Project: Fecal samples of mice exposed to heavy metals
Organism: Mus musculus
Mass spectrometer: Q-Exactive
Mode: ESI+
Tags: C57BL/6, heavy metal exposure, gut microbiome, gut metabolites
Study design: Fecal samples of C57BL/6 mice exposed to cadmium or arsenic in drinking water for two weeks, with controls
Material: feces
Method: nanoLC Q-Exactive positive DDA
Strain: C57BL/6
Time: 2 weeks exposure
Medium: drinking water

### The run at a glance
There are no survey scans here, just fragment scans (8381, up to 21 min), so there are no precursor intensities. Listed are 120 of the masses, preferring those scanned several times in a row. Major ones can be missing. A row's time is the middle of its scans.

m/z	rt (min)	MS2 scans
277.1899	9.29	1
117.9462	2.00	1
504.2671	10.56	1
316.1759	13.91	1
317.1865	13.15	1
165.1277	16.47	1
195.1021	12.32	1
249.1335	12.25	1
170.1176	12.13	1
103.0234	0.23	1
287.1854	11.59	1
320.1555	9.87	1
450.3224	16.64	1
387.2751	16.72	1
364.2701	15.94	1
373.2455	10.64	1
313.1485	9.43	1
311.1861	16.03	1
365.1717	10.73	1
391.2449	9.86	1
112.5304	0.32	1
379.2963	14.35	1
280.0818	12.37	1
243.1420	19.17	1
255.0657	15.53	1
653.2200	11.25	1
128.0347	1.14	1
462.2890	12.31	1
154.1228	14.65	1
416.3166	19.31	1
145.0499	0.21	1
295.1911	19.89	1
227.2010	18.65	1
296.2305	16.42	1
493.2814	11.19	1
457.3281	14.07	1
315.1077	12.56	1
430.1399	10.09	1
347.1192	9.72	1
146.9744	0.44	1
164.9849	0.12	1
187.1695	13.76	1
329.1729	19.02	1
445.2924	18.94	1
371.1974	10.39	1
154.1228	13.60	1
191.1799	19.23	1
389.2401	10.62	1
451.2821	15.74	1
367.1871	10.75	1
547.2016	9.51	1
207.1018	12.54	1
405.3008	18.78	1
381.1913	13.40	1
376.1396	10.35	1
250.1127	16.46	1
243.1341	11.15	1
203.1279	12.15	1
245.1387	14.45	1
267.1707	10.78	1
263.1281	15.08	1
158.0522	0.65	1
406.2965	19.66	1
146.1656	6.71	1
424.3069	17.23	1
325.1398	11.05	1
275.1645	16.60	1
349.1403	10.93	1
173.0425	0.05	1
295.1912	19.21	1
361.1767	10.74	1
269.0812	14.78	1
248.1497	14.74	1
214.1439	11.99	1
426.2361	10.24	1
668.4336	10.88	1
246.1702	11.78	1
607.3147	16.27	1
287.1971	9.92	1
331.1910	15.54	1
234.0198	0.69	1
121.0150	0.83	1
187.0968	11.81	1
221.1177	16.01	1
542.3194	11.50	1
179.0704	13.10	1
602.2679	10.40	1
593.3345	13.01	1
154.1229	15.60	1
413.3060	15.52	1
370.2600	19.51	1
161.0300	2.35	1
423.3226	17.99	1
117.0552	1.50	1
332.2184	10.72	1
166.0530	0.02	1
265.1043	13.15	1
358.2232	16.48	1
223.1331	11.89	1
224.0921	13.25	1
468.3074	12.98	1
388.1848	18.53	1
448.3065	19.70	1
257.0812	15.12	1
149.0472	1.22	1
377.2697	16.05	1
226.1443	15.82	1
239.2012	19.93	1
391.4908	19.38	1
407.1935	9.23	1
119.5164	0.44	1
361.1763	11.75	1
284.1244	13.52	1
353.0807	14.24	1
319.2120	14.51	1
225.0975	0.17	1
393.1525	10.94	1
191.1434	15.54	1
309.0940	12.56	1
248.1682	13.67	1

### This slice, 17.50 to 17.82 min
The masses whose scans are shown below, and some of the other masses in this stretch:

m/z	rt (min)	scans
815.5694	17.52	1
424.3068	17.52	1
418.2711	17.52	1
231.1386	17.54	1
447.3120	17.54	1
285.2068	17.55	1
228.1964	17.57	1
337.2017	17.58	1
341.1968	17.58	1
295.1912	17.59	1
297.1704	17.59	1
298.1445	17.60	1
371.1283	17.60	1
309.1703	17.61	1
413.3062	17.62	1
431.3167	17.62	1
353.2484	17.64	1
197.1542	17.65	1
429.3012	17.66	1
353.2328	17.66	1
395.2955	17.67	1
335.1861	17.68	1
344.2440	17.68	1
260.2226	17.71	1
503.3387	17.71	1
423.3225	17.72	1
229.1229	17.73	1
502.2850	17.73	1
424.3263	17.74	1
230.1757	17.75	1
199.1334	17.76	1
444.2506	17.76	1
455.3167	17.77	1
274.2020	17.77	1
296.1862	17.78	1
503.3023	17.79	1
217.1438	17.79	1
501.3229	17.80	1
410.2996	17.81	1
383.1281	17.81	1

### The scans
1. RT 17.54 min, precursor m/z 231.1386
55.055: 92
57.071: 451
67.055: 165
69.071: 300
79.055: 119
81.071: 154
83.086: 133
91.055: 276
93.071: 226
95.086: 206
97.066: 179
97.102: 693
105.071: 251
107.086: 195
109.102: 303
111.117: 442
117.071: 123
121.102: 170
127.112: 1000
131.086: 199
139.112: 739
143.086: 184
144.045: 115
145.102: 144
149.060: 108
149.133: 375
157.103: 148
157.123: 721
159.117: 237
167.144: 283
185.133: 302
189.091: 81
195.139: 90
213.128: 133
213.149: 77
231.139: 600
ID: The ion is C15H19O2+. Confidence 1.00.
Peak assignments: 55.055 = C4H7+; 57.071 = C4H9+; 67.055 = C5H7+; 69.071 = C5H9+; 79.055 = C6H7+; 81.071 = C6H9+; 83.086 = C6H11+; 91.055 = C7H7+; 93.071 = C7H9+; 95.086 = C7H11+; 97.066 = C6H9O+; 97.102 = C7H13+; 105.071 = C8H9+; 107.086 = C8H11+; 109.102 = C8H13+; 111.117 = C8H15+; 117.071 = C9H9+; 121.102 = C9H13+; 127.112 = C8H15O+; 131.086 = C10H11+; 139.112 = C9H15O+ (C6H4O lost); 143.086 = C11H11+ (C4H8O2 lost); 145.102 = C11H13+ (C4H6O2 lost); 149.060 = C9H9O2+ (C6H10 lost); 149.133 = C11H17+ (C4H2O2 lost); 157.103 = C12H13+ (C3H6O2 lost); 159.117 = C12H15+ (C3H4O2 lost); 185.133 = C14H17+ (CH2O2 lost); 189.091 = C12H13O2+ (C3H6 lost); 213.128 = C15H17O+ (H2O lost); 231.139 = precursor

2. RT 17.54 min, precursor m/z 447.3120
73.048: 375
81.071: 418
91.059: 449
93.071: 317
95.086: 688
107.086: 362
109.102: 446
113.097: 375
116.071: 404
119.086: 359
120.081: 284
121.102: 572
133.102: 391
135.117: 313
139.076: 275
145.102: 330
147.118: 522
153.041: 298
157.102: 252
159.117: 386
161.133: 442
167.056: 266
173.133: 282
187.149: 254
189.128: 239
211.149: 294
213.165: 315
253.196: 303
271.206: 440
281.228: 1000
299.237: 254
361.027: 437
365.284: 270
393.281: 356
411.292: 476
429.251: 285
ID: Precursor loses 2 H2O to 411.292, 3 H2O to 393.281. Small ions: 173.133 C13H17+, 161.133 C12H17+, 159.117 C12H15+, 157.102 C12H13+, 147.118 C11H15+, 145.102 C11H13+, 135.117 C10H15+, 133.102 C10H13+, 121.102 C9H13+, 120.081 C8H10N+, 119.086 C9H11+, 116.071 C5H10NO2+, 113.097 C7H13O+, 109.102 C8H13+, 107.086 C8H11+, 95.086 C7H11+, 93.071 C7H9+, 81.071 C6H9+. Formula: undetermined. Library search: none.

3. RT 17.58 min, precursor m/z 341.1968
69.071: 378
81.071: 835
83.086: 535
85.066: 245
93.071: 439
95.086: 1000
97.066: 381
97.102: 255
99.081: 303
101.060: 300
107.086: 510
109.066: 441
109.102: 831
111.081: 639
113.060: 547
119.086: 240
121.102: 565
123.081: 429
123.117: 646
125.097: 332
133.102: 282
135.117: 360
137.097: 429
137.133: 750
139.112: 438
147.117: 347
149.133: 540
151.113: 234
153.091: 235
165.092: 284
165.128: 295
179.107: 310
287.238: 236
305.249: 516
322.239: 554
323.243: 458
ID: Ion formula probably C18H29O6+. Another ion of the same compound would help confirm this. Confidence 0.74.
Peak assignments: 69.071 = C5H9+; 81.071 = C6H9+; 83.086 = C6H11+; 85.066 = C5H9O+; 93.071 = C7H9+; 95.086 = C7H11+; 97.066 = C6H9O+; 97.102 = C7H13+; 99.081 = C6H11O+; 101.060 = C5H9O2+; 107.086 = C8H11+; 109.066 = C7H9O+; 109.102 = C8H13+; 111.081 = C7H11O+; 113.060 = C6H9O2+; 119.086 = C9H11+; 121.102 = C9H13+; 123.081 = C8H11O+; 123.117 = C9H15+; 125.097 = C8H13O+; 133.102 = C10H13+; 135.117 = C10H15+; 137.097 = C9H13O+; 137.133 = C10H17+; 139.112 = C9H15O+; 147.117 = C11H15+; 149.133 = C11H17+; 151.113 = C10H15O+; 153.091 = C9H13O2+; 165.092 = C10H13O2+; 165.128 = C11H17O+; 179.107 = C11H15O2+

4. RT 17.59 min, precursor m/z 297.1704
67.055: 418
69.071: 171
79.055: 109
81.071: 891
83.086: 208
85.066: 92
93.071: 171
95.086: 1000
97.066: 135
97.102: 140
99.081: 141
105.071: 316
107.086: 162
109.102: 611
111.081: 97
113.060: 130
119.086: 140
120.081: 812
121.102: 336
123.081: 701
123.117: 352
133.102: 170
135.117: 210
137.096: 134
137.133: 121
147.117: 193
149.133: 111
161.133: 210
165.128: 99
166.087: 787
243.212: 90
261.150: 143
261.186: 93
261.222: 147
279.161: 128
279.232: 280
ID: Precursor loses H2O to 279.161, 2 H2O to 261.150, C6H10O5 to 135.117. Small ions: 165.128 C11H17O+, 161.133 C12H17+, 149.133 C11H17+, 147.117 C11H15+, 137.133 C10H17+, 135.117 C10H15+, 133.102 C10H13+, 123.117 C9H15+, 123.081 C8H11O+, 121.102 C9H13+, 120.081 C8H10N+, 119.086 C9H11+, 113.060 C6H9O2+, 111.081 C7H11O+, 109.102 C8H13+, 107.086 C8H11+, 105.071 C8H9+, 99.081 C6H11O+, 97.102 C7H13+, 97.066 C6H9O+, 95.086 C7H11+, 93.071 C7H9+, 85.066 C5H9O+, 83.086 C6H11+, 81.071 C6H9+, 79.055 C6H7+, 69.071 C5H9+, 67.055 C5H7+. Formula: undetermined. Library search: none.

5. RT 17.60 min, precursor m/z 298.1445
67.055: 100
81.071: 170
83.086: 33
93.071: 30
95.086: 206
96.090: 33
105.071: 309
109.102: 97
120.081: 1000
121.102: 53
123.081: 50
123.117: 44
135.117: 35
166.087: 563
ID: Likely formula C18H19NO3 ([M+H]+, ion C18H20NO3+). Confidence 1.00.
Peak assignments: 67.055 = C5H7+; 81.071 = C6H9+; 95.086 = C7H11+; 105.071 = C8H9+; 109.102 = C8H13+; 120.081 = C8H10N+; 121.102 = C9H13+; 123.081 = C8H11O+; 123.117 = C9H15+; 166.087 = C9H12NO2+

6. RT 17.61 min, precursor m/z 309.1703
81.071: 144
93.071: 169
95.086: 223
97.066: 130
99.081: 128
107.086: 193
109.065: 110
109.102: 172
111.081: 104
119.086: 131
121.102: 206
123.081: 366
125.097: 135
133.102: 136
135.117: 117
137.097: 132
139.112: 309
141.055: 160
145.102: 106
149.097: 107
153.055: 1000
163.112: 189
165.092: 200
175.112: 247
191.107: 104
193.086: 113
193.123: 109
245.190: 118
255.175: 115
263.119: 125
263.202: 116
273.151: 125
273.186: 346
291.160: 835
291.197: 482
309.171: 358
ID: Ion formula probably C17H25O5+. Confidence 0.81.
Peak assignments: 81.071 = C6H9+; 93.071 = C7H9+; 95.086 = C7H11+; 97.066 = C6H9O+; 99.081 = C6H11O+; 107.086 = C8H11+; 109.065 = C7H9O+; 109.102 = C8H13+; 111.081 = C7H11O+; 119.086 = C9H11+; 121.102 = C9H13+; 123.081 = C8H11O+; 125.097 = C8H13O+; 133.102 = C10H13+; 135.117 = C10H15+; 137.097 = C9H13O+; 139.112 = C9H15O+; 141.055 = C7H9O3+; 145.102 = C11H13+; 149.097 = C10H13O+; 153.055 = C8H9O3+; 163.112 = C11H15O+; 165.092 = C10H13O2+; 175.112 = C12H15O+; 191.107 = C12H15O2+; 193.086 = C11H13O3+; 193.123 = C12H17O2+; 273.151 = C17H21O3+ (2 H2O lost); 291.160 = C17H23O4+ (H2O lost); 309.171 = precursor

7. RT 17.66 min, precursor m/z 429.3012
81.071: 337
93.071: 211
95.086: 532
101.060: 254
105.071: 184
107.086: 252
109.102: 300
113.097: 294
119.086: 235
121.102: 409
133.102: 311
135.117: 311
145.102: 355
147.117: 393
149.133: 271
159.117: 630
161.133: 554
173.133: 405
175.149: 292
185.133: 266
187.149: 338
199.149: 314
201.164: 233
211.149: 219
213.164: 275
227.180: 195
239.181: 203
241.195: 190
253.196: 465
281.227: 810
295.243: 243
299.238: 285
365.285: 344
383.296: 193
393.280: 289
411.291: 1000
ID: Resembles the [M+H-2H2O]+ spectrum of Anhydroscymnol (CC(CCC1OCC1CO)C1CCC2C3C(O)CC4CC(O)CCC4(C)C3CC(O)C12C, m/z 415.3207); the precursor differs by +O -H2. 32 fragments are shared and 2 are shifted. Ion formula C27H41O4+. The link is tentative.
Peak assignments: 105.071 = C8H9+; 107.086 = C8H11+; 109.102 = C8H13+; 119.086 = C9H11+; 121.102 = C9H13+; 133.102 = C10H13+; 135.117 = C10H15+; 145.102 = C11H13+; 147.117 = C11H15+; 159.117 = C12H15+; 161.133 = C12H17+; 173.133 = C13H17+; 175.149 = C13H19+; 185.133 = C14H17+; 187.149 = C14H19+; 199.149 = C15H19+; 201.164 = C15H21+; 211.149 = C16H19+; 213.164 = C16H21+; 227.180 = C17H23+; 239.181 = C18H23+; 241.195 = C18H25+; 253.196 = C19H25+; 281.227 = C21H29+; 393.280 = C27H37O2+ (2 H2O lost); 411.291 = C27H39O3+ (H2O lost)

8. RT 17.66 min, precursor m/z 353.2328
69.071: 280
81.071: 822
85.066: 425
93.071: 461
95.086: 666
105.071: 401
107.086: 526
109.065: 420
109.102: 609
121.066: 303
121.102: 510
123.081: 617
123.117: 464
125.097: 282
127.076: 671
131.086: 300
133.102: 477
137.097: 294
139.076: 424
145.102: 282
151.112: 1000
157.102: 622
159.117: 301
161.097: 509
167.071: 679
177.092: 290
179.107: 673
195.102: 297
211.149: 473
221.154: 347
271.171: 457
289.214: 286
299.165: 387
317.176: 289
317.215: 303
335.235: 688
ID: Likely formula C20H32O5 ([M+H]+, ion C20H33O5+). Confidence 0.78.
Peak assignments: 69.071 = C5H9+; 81.071 = C6H9+; 85.066 = C5H9O+; 93.071 = C7H9+; 95.086 = C7H11+; 105.071 = C8H9+; 107.086 = C8H11+; 109.065 = C7H9O+; 109.102 = C8H13+; 121.066 = C8H9O+; 121.102 = C9H13+; 123.081 = C8H11O+; 123.117 = C9H15+; 125.097 = C8H13O+; 127.076 = C7H11O2+; 131.086 = C10H11+; 133.102 = C10H13+; 137.097 = C9H13O+; 139.076 = C8H11O2+; 145.102 = C11H13+; 151.112 = C10H15O+; 157.102 = C12H13+; 159.117 = C12H15+; 161.097 = C11H13O+; 167.071 = C9H11O3+; 177.092 = C11H13O2+; 179.107 = C11H15O2+; 195.102 = C11H15O3+; 221.154 = C14H21O2+; 271.171 = C18H23O2+

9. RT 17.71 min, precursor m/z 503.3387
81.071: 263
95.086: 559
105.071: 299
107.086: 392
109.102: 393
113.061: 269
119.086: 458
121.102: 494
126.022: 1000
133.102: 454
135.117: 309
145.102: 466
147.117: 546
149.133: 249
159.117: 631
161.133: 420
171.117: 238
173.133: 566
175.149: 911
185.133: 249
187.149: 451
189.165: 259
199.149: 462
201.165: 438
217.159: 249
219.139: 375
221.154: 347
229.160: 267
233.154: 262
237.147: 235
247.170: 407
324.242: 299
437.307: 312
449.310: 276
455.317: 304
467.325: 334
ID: The ion is C30H47O6+. Confidence 1.00.
Peak assignments: 81.071 = C6H9+; 95.086 = C7H11+; 105.071 = C8H9+; 107.086 = C8H11+; 109.102 = C8H13+; 113.061 = C6H9O2+; 119.086 = C9H11+; 121.102 = C9H13+; 133.102 = C10H13+; 135.117 = C10H15+; 145.102 = C11H13+; 147.117 = C11H15+; 149.133 = C11H17+; 159.117 = C12H15+; 161.133 = C12H17+; 171.117 = C13H15+; 173.133 = C13H17+; 175.149 = C13H19+; 185.133 = C14H17+; 187.149 = C14H19+; 189.165 = C14H21+; 199.149 = C15H19+; 201.165 = C15H21+; 217.159 = C15H21O+; 219.139 = C14H19O2+; 221.154 = C14H21O2+; 229.160 = C16H21O+; 233.154 = C15H21O2+; 247.170 = C16H23O2+; 437.307 = C29H41O3+; 455.317 = C29H43O4+ (CH4O2 lost)

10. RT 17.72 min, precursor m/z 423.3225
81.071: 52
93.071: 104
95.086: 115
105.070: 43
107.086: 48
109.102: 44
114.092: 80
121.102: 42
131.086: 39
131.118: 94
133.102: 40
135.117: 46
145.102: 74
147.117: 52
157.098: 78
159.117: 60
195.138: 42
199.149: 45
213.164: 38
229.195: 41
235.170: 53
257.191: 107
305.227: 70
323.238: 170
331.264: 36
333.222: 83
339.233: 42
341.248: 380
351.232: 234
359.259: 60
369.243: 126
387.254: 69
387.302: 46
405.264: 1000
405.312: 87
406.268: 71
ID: Small ions: 159.117 C12H15+, 147.117 C11H15+, 145.102 C11H13+, 131.118 C6H15N2O+, 114.092 C6H12NO+, 95.086 C7H11+, 93.071 C7H9+, 81.071 C6H9+. Formula: undetermined. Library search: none.

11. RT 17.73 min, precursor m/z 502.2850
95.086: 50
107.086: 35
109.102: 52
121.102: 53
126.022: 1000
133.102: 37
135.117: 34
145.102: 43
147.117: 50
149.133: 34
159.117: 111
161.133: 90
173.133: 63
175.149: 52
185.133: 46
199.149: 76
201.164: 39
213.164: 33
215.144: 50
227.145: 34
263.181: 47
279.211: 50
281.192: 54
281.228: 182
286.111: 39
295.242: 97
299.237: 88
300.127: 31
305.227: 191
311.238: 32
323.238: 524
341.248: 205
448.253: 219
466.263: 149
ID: Likely formula C25H43NO7S ([M+H]+, ion C25H44NO7S+). Confidence 0.96.
Chance of each structure for C25H43NO7S [M+H]+: CC(CC(=O)NCCS(=O)(=O)O)C1CCC2C3C(O)C(O)C4CC(O)CCC4(C)C3CCC12C (in silico): 12%; something else: 88%
Peak assignments: 95.086 = C7H11+; 109.102 = C8H13+; 121.102 = C9H13+; 126.022 = C2H8NO3S+; 145.102 = C11H13+; 147.117 = C11H15+; 159.117 = C12H15+; 161.133 = C12H17+; 173.133 = C13H17+; 175.149 = C13H19+; 185.133 = C14H17+; 199.149 = C15H19+; 215.144 = C15H19O+; 263.181 = C20H23+; 299.237 = C21H31O+; 305.227 = C23H29+; 323.238 = C23H31O+; 341.248 = C23H33O2+; 448.253 = C25H38NO4S+ (3 H2O lost); 466.263 = C25H40NO5S+ (2 H2O lost)

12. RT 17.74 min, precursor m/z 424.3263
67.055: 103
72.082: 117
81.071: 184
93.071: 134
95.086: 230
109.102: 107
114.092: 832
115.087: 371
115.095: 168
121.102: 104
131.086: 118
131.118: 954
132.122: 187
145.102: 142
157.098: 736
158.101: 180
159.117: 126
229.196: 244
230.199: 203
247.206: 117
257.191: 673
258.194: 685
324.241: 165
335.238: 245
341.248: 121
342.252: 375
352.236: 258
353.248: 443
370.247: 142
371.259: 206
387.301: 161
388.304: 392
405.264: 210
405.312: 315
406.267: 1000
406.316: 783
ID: Precursor loses H2O to 406.316. Small ions: 159.117 C12H15+, 145.102 C11H13+, 131.118 C6H15N2O+, 131.086 C10H11+, 121.102 C9H13+, 115.087 C5H11N2O+, 114.092 C6H12NO+, 109.102 C8H13+, 95.086 C7H11+, 93.071 C7H9+, 81.071 C6H9+, 72.082 C4H10N+, 67.055 C5H7+. Formula: undetermined. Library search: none.

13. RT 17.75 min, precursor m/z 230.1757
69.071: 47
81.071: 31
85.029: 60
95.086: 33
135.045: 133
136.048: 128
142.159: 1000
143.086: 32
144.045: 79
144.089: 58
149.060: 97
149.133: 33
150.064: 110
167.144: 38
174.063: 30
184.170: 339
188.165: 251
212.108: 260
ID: Likely formula C12H23NO3 ([M+H]+, ion C12H24NO3+). Confidence 0.79.
Chance of each structure for C12H23NO3 [M+H]+: 2-acetamidodecanoic acid, CCCCCCCCC(NC(C)=O)C(=O)O: 19%; something else: 81%
Peak assignments: 69.071 = C5H9+; 85.029 = C4H5O2+; 142.159 = C9H20N+ (C3H4O3 lost); 184.170 = C11H22NO+ (CH2O2 lost); 188.165 = C10H22NO2+ (C2H2O lost)

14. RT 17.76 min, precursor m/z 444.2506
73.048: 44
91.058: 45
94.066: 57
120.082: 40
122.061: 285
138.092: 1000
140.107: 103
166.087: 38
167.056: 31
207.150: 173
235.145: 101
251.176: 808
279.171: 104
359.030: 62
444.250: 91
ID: Small ions: 140.107 C8H14NO+, 138.092 C8H12NO+, 122.061 C7H8NO+, 94.066 C6H8N+. Tentative formulas, best first: C24H34N3O5+, score 0.47. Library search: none.

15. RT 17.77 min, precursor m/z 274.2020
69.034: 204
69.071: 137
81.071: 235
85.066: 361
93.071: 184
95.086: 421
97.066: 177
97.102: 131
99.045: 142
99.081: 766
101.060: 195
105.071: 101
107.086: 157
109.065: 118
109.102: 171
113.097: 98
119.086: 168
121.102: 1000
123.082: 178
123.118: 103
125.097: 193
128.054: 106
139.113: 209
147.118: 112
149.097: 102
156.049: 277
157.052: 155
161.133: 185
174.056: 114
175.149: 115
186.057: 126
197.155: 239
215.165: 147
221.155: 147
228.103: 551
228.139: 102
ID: Likely formula C14H24O4 ([M+NH4]+, ion C14H28NO4+). Confidence 0.81.
Peak assignments: 69.034 = C4H5O+; 69.071 = C5H9+; 81.071 = C6H9+; 85.066 = C5H9O+; 93.071 = C7H9+; 95.086 = C7H11+; 97.066 = C6H9O+; 97.102 = C7H13+; 99.045 = C5H7O2+; 99.081 = C6H11O+; 101.060 = C5H9O2+; 105.071 = C8H9+; 107.086 = C8H11+; 109.065 = C7H9O+; 109.102 = C8H13+; 113.097 = C7H13O+; 119.086 = C9H11+; 121.102 = C9H13+; 123.082 = C8H11O+; 123.118 = C9H15+; 125.097 = C8H13O+; 139.113 = C9H15O+; 147.118 = C11H15+; 149.097 = C10H13O+; 161.133 = C12H17+; 175.149 = C13H19+; 197.155 = C12H21O2+ (C2H7NO2 lost); 215.165 = C12H23O3+ (C2H5NO lost); 221.155 = C14H21O2+ (2 H2O + NH3 lost)

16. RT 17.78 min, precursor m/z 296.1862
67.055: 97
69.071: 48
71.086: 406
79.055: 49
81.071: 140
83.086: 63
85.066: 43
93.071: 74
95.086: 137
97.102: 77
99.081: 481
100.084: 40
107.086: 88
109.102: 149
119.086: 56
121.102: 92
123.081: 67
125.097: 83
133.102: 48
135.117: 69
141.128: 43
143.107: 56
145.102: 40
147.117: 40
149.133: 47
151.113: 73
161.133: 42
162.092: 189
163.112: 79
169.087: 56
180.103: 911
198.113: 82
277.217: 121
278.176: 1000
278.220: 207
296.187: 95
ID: The ion is C16H26NO4+. Confidence 1.00.
Peak assignments: 67.055 = C5H7+; 69.071 = C5H9+; 71.086 = C5H11+; 79.055 = C6H7+; 81.071 = C6H9+; 83.086 = C6H11+; 85.066 = C5H9O+; 93.071 = C7H9+; 95.086 = C7H11+; 97.102 = C7H13+; 99.081 = C6H11O+; 107.086 = C8H11+; 109.102 = C8H13+; 119.086 = C9H11+; 121.102 = C9H13+; 123.081 = C8H11O+; 125.097 = C8H13O+; 133.102 = C10H13+; 135.117 = C10H15+; 141.128 = C9H17O+; 143.107 = C8H15O2+; 145.102 = C11H13+; 147.117 = C11H15+; 149.133 = C11H17+; 151.113 = C10H15O+; 161.133 = C12H17+; 162.092 = C10H12NO+; 163.112 = C11H15O+; 169.087 = C9H13O3+; 180.103 = C10H14NO2+; 198.113 = C10H16NO3+ (C6H10O lost); 278.176 = C16H24NO3+ (H2O lost); 296.187 = precursor

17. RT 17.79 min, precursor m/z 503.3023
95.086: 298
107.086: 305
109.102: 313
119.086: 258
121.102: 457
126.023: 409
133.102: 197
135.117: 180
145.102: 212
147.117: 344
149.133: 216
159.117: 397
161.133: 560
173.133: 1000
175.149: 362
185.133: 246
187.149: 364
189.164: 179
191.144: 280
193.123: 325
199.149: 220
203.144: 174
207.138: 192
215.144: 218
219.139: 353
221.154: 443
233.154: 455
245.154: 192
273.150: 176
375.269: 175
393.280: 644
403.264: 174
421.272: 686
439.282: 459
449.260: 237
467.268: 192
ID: Likely formula C29H42O7 ([M+H]+, ion C29H43O7+). Confidence 0.85.
Peak assignments: 95.086 = C7H11+; 107.086 = C8H11+; 109.102 = C8H13+; 119.086 = C9H11+; 121.102 = C9H13+; 133.102 = C10H13+; 135.117 = C10H15+; 145.102 = C11H13+; 147.117 = C11H15+; 149.133 = C11H17+; 159.117 = C12H15+; 161.133 = C12H17+; 173.133 = C13H17+; 175.149 = C13H19+; 185.133 = C14H17+; 187.149 = C14H19+; 189.164 = C14H21+; 191.144 = C13H19O+; 193.123 = C12H17O2+; 199.149 = C15H19+; 203.144 = C14H19O+; 207.138 = C13H19O2+; 215.144 = C15H19O+; 219.139 = C14H19O2+; 221.154 = C14H21O2+; 233.154 = C15H21O2+; 245.154 = C16H21O2+; 273.150 = C17H21O3+; 375.269 = C27H35O+; 393.280 = C27H37O2+

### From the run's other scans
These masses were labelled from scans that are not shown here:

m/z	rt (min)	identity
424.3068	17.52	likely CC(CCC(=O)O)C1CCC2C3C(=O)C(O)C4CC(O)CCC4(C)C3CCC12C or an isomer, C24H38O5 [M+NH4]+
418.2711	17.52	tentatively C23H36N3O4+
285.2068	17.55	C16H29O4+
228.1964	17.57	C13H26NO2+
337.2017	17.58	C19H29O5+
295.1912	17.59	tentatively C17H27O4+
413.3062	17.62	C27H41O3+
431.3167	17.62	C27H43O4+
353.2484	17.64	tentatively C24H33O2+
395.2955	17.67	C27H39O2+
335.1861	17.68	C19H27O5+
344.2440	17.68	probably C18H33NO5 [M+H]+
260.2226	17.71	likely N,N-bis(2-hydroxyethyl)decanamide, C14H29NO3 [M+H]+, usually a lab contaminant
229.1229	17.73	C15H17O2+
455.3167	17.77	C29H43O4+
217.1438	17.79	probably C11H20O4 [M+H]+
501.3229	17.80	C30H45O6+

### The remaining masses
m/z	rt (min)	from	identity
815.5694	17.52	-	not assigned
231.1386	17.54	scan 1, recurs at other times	C15H19O2+ (perhaps background, or a peak's tail)
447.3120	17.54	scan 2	not assigned
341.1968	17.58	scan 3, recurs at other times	tentatively C18H29O6+ (perhaps background, or a peak's tail)
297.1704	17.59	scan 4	not assigned
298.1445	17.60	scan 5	probably C18H19NO3 [M+H]+
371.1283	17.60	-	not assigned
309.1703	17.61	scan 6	tentatively C17H25O5+
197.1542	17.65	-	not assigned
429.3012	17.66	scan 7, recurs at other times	C27H41O4+ (perhaps background, or a peak's tail)
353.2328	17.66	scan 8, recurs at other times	probably C20H32O5 [M+H]+ (perhaps background, or a peak's tail)
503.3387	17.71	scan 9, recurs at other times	C30H47O6+ (perhaps background, or a peak's tail)
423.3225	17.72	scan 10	not assigned
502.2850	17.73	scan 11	probably C25H43NO7S [M+H]+
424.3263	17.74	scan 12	not assigned
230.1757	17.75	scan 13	probably C12H23NO3 [M+H]+
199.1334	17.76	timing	probably [M+H-H2O]+ of the molecule that gives 217.1438 (C11H20O4)
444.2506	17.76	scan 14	not assigned
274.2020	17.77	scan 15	probably C14H24O4 [M+NH4]+
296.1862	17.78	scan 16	C16H26NO4+
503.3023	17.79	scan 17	probably C29H42O7 [M+H]+
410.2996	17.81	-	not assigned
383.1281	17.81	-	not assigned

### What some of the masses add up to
- At 17.79 min, 2 masses probably come from one molecule, C11H20O4: 217.1438 [M+H]+ and 199.1334 [M+H-H2O]+.